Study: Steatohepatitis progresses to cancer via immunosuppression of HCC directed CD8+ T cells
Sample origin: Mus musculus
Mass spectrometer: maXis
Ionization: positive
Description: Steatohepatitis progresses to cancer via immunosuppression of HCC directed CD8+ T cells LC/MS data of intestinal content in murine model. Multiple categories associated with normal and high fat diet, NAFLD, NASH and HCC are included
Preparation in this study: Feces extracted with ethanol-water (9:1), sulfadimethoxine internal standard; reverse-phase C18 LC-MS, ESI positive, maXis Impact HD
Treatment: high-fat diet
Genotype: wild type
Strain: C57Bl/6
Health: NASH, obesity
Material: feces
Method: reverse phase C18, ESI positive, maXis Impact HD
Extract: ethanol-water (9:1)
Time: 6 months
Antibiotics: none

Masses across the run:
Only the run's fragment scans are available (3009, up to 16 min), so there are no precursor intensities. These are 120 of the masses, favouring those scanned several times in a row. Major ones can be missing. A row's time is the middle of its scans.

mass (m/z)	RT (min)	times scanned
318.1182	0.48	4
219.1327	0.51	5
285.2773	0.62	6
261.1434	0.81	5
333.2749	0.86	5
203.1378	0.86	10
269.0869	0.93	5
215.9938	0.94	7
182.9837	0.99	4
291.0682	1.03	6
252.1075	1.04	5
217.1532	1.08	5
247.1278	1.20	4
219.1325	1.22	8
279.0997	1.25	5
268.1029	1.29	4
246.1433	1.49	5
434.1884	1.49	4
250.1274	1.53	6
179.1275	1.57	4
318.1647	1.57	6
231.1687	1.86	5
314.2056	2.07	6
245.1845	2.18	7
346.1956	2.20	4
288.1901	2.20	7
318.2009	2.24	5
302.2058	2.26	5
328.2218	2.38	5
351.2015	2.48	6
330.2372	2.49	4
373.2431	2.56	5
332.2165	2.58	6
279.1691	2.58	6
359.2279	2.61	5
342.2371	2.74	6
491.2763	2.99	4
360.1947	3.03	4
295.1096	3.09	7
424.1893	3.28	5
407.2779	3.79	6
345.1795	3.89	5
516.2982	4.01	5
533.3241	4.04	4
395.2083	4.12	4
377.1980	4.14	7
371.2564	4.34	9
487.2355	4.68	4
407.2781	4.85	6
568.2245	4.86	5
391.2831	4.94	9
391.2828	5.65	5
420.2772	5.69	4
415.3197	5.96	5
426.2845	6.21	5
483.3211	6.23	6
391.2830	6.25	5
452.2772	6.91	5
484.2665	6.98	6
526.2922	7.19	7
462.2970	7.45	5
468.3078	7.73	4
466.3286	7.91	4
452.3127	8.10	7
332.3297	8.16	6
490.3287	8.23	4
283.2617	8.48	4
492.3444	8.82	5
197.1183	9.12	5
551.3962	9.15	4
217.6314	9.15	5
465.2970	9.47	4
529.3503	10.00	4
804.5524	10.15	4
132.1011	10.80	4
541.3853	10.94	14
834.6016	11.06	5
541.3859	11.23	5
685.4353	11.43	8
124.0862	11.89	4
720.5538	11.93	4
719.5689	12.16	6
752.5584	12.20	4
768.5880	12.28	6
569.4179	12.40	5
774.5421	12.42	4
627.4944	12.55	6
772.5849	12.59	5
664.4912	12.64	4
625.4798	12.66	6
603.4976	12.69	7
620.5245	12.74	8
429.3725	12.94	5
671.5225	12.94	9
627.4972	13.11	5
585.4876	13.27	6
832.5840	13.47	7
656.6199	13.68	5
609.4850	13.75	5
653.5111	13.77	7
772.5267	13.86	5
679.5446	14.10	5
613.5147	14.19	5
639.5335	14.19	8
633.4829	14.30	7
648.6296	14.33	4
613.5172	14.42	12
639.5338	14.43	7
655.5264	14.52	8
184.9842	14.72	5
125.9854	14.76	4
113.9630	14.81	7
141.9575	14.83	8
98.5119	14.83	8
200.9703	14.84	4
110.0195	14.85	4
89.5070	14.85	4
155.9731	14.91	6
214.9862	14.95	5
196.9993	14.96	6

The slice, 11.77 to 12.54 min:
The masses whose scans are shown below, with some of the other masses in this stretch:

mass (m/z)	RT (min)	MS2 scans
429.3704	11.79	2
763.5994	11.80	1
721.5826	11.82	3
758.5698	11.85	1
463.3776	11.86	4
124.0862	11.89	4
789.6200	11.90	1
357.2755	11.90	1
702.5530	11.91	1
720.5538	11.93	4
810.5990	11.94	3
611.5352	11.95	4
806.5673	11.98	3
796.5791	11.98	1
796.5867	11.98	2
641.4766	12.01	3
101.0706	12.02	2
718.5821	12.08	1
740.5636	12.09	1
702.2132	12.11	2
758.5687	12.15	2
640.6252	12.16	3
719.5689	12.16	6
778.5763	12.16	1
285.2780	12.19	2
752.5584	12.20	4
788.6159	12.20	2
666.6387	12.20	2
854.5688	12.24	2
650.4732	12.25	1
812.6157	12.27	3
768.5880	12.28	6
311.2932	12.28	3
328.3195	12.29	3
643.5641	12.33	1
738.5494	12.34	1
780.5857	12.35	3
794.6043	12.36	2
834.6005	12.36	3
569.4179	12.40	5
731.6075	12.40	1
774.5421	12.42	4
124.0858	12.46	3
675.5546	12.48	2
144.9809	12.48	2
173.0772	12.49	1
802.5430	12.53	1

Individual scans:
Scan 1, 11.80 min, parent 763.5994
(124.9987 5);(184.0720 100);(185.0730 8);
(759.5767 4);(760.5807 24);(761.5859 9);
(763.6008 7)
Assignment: Tentatively the lipid PC 34:0 (C42H84NO8P, [M+H]+). The selected precursor is its M+1 isotope peak.

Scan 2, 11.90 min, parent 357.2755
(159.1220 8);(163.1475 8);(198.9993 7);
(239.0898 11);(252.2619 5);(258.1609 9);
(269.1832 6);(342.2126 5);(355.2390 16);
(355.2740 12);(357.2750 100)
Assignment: The ion is C22H38NaO2+. This ion alone may not settle the call.

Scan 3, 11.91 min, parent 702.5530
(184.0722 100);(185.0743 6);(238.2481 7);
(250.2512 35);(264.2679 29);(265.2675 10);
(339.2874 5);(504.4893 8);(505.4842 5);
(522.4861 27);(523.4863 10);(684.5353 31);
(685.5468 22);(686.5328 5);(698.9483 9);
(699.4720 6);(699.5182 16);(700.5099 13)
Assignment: Tentatively the lipid SM 33:3;O2 (C38H73N2O6P, [M+NH4]+).
Fragment ions:
  184.0722 C5H15NO4P+
  250.2512 C17H32N+
  264.2679 C18H34N+
  339.2874 C21H39O3+
  523.4863 C37H63O+
  684.5353 C38H75N3O5P+ (H2O lost)

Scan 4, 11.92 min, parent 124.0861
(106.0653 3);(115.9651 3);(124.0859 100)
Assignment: Ion formula probably C6H10N3+. This scan alone may not settle the call.

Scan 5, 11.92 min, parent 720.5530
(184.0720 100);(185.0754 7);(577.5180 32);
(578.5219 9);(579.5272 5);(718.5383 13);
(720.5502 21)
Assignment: The ion is C39H79NO8P+. Likely class: Glycerophospholipids.
Fragment ions:
  184.0720 C5H15NO4P+
  577.5180 C37H69O4+
  720.5502 C39H79NO8P+ (precursor)

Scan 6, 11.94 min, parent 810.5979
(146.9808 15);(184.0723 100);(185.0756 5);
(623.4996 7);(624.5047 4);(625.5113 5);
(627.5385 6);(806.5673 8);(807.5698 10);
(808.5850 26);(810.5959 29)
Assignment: Likely formula C46H84NO8P ([M+H]+, ion C46H85NO8P+). Likely class: Glycerophospholipids.
Fragment ions:
  184.0723 C5H15NO4P+
  623.4996 C34H72O7P+ (C12H13NO lost)
  810.5959 C46H85NO8P+ (precursor)

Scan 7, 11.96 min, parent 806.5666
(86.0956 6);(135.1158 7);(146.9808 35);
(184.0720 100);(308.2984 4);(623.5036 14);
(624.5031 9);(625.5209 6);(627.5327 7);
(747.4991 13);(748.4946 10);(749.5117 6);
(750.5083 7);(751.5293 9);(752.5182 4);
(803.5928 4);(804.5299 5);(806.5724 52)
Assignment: Small ions: 135.1158 C10H15+, 86.0956 C5H12N+. No confident formula. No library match.

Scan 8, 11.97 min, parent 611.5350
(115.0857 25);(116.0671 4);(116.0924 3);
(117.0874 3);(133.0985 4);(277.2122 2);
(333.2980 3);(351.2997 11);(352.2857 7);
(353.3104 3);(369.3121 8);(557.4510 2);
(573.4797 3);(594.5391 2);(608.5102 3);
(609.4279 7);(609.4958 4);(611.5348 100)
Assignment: Likely NAOrn 15:0/16:0, CCCCCCCCCCCCCCC(=O)OC(CCCCCCCC)CCCCCCC(=O)NC(CCCN)C(=O)O or a close isomer (C36H70N2O5, [M+H]+).

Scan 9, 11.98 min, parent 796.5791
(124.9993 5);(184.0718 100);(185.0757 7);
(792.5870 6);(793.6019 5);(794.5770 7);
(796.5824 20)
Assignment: The ion is C45H83NO8P+. Likely class: Glycerophospholipids.
Fragment ions:
  124.9993 C2H6O4P+
  184.0718 C5H15NO4P+
  796.5824 C45H83NO8P+ (precursor)

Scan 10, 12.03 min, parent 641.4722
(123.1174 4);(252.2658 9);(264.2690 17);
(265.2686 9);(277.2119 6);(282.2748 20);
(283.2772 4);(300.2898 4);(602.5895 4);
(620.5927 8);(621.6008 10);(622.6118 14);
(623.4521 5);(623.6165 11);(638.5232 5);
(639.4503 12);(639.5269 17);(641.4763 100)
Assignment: Ion formula probably C40H65O6+. This scan alone may not settle the call.

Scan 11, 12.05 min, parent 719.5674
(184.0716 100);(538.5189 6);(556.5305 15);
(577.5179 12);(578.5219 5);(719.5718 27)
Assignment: Likely formula C39H79N2O7P ([M+H]+, ion C39H80N2O7P+).
Fragment ions:
  184.0716 C5H15NO4P+
  538.5189 C34H68NO3+ (C5H12NO4P lost)
  719.5718 C39H80N2O7P+ (precursor)

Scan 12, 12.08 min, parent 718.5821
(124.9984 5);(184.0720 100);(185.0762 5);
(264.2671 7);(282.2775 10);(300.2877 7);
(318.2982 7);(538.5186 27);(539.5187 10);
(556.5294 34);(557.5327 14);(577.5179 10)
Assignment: Precursor loses C6H10O5 to 556.5294, C6H12O6 to 538.5186. Tentative formulas, best first: C39H81N3O6P+, score 0.09. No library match.

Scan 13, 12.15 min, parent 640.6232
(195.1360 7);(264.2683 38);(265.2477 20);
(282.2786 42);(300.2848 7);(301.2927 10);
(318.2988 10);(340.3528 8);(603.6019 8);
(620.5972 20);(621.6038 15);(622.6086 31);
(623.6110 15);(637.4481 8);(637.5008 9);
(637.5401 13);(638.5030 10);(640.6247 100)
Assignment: The ion is C40H82NO4+.

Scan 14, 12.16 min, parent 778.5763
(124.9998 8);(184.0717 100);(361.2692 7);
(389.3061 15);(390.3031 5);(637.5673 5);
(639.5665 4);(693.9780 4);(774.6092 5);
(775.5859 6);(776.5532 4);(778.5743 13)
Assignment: Ion formula probably C45H81NO7P+. Likely class: Glycerophospholipids.
Fragment ions:
  124.9998 C2H6O4P+
  184.0717 C5H15NO4P+
  361.2692 C23H37O3+
  637.5673 C40H78O3P+ (C5H3NO4 lost)
  639.5665 C43H75O3+ (C2H6NO4P lost)
  778.5743 C45H81NO7P+ (precursor)

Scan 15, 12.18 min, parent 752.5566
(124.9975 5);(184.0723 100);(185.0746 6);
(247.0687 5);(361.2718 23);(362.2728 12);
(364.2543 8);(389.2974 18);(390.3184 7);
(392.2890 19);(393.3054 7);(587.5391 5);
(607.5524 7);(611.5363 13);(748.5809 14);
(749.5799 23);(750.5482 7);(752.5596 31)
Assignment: Ion formula probably C43H79NO7P+. Likely class: Glycerophospholipids.
Fragment ions:
  184.0723 C5H15NO4P+
  361.2718 C23H37O3+
  392.2890 C20H43NO4P+
  587.5391 C39H71O3+ (C4H8NO4P lost)
  611.5363 C41H71O3+ (C2H8NO4P lost)
  752.5596 C43H79NO7P+ (precursor)

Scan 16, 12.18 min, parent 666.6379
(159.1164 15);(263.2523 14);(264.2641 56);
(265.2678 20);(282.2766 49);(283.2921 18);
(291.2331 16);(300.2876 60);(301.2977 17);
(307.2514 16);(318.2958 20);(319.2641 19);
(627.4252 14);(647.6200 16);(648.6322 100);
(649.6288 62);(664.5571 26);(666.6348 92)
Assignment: Ion formula probably C42H84NO4+. This scan alone may not settle the call.

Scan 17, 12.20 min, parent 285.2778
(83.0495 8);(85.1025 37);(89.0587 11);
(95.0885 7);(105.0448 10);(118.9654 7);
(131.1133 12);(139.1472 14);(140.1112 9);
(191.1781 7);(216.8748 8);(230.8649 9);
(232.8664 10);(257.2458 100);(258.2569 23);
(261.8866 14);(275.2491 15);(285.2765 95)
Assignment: Tentatively ethyl hexadecanoate, CCCCCCCCCCCCCCCC(=O)OCC or a related isomer (C18H36O2, [M+H]+). Likely class: Fatty Acyls.
Fragment ions:
  83.0495 C5H7O+
  139.1472 C10H19+ (C8H18O2 lost)
  257.2458 C16H33O2+ (C2H4 lost)
  285.2765 C18H37O2+ (precursor)

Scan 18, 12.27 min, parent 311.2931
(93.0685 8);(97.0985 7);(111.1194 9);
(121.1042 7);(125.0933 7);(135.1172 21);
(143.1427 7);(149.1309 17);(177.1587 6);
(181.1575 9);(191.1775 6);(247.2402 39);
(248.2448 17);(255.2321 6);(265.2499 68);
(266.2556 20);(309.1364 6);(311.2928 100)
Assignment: Likely formula C20H38O2 ([M+H]+, ion C20H39O2+). Likely class: Fatty Acyls.
Fragment ions:
  93.0685 C7H9+
  135.1172 C10H15+
  143.1427 C9H19O+ (C11H20O lost)
  149.1309 C11H17+
  181.1575 C12H21O+ (C8H18O lost)
  247.2402 C18H31+
  255.2321 C16H31O2+ (C4H8 lost)
  265.2499 C18H33O+ (C2H6O lost)
  311.2928 C20H39O2+ (precursor)

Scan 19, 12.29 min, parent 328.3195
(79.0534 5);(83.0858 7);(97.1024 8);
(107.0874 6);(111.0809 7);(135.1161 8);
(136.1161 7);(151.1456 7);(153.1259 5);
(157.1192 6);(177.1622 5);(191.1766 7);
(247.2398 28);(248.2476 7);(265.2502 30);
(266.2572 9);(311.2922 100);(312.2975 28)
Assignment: Tentatively the lipid FA 18:1 ethyl ester (C20H38O2, [M+NH4]+).
Fragment ions:
  79.0534 C6H7+
  83.0858 C6H11+
  111.0809 C7H11O+
  135.1161 C10H15+
  153.1259 C10H17O+
  177.1622 C13H21+
  247.2398 C18H31+
  265.2502 C18H33O+
  311.2922 C20H39O2+ (NH3 lost)

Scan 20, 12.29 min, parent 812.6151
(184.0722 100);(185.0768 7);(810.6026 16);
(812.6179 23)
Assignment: Level 3: PC 38:3 | C46H86NO8P | [M+H]+.
Fragment ions:
  184.0722 C5H15NO4P+
  812.6179 C46H87NO8P+ (precursor)

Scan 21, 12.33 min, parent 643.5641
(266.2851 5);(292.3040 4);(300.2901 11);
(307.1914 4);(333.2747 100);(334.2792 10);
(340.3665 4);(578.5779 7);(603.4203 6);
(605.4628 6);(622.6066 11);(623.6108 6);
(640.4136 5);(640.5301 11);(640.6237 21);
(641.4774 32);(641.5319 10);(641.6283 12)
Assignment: Ion formula probably C42H75O4+.

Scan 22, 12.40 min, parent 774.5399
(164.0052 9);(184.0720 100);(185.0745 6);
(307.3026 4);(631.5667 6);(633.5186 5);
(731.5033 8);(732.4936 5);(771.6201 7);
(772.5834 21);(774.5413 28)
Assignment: Ion formula probably C45H77NO7P+.
Fragment ions:
  184.0720 C5H15NO4P+
  732.4936 C42H71NO7P+ (C3H6 lost)
  774.5413 C45H77NO7P+ (precursor)

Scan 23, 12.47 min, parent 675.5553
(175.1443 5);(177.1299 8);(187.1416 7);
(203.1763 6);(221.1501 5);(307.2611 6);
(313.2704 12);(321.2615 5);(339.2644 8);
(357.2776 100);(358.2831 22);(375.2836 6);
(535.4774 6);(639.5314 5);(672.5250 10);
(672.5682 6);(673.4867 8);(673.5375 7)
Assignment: Ion formula probably C42H75O6+.
Fragment ions:
  307.2611 C20H35O2+
  313.2704 C19H37O3+
  321.2615 C17H37O5+
  339.2644 C24H35O+
  357.2776 C24H37O2+
  639.5314 C42H71O4+ (2 H2O lost)

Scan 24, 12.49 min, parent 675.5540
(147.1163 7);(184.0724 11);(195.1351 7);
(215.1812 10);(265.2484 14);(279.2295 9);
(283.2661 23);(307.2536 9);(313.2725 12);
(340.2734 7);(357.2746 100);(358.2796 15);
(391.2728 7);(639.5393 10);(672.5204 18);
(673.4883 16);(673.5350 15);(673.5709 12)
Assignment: Ion formula probably C42H75O6+.

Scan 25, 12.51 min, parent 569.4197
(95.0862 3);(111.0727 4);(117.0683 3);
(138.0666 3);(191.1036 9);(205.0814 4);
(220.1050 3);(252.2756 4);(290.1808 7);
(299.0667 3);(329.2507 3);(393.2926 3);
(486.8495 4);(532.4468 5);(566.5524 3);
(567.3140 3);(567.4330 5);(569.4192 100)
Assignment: Small ions: 95.0862 C7H11+. No confident formula. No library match.

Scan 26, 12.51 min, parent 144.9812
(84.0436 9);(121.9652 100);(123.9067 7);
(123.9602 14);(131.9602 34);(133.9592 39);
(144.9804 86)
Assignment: Reads as inorganic or metal-containing ion.

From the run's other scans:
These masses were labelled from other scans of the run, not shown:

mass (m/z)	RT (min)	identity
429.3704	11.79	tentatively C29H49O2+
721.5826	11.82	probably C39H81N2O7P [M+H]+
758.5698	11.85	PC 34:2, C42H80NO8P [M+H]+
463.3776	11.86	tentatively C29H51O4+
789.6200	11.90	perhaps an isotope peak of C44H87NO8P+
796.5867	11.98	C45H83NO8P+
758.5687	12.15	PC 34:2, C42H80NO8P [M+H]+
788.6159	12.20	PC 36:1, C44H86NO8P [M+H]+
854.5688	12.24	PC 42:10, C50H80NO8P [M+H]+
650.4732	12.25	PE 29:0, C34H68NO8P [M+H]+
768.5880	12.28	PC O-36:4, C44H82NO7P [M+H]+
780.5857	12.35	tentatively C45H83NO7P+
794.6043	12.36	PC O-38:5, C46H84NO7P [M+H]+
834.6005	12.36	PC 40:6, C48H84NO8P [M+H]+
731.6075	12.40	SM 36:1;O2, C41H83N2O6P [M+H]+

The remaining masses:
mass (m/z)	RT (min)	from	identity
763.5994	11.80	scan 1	perhaps an isotope peak of C42H85NO8P+
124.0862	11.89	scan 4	tentatively C6H10N3+
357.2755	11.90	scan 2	probably C22H38NaO2+
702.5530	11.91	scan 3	tentatively SM 33:3;O2, C38H73N2O6P [M+NH4]+
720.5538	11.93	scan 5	C39H79NO8P+
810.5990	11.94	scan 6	probably C46H84NO8P [M+H]+
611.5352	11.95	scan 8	likely NAOrn 15:0/16:0 or an isomer, C36H70N2O5 [M+H]+
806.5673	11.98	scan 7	not assigned
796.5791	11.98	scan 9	C45H83NO8P+
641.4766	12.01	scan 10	tentatively C40H65O6+
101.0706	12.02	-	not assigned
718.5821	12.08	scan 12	not assigned
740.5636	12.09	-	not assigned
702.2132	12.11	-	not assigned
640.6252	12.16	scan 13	probably C40H82NO4+
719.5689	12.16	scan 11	probably C39H79N2O7P [M+H]+
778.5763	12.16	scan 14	tentatively C45H81NO7P+
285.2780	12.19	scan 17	tentatively ethyl hexadecanoate or an isomer, C18H36O2 [M+H]+
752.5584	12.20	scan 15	tentatively C43H79NO7P+
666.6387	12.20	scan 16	tentatively C42H84NO4+
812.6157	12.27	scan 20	PC 38:3, C46H86NO8P [M+H]+
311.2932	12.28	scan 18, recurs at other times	probably C20H38O2 [M+H]+ (perhaps background, or a peak's tail)
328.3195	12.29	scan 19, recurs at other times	tentatively FA 18:1 ethyl ester, C20H38O2 [M+NH4]+ (perhaps background, or a peak's tail)
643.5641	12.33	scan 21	tentatively C42H75O4+
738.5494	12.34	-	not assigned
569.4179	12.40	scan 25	not assigned
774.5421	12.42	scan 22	tentatively C45H77NO7P+
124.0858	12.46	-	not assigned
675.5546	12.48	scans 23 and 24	tentatively C42H75O6+
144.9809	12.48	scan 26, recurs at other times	probably an inorganic or metal-containing ion (perhaps background, or a peak's tail)
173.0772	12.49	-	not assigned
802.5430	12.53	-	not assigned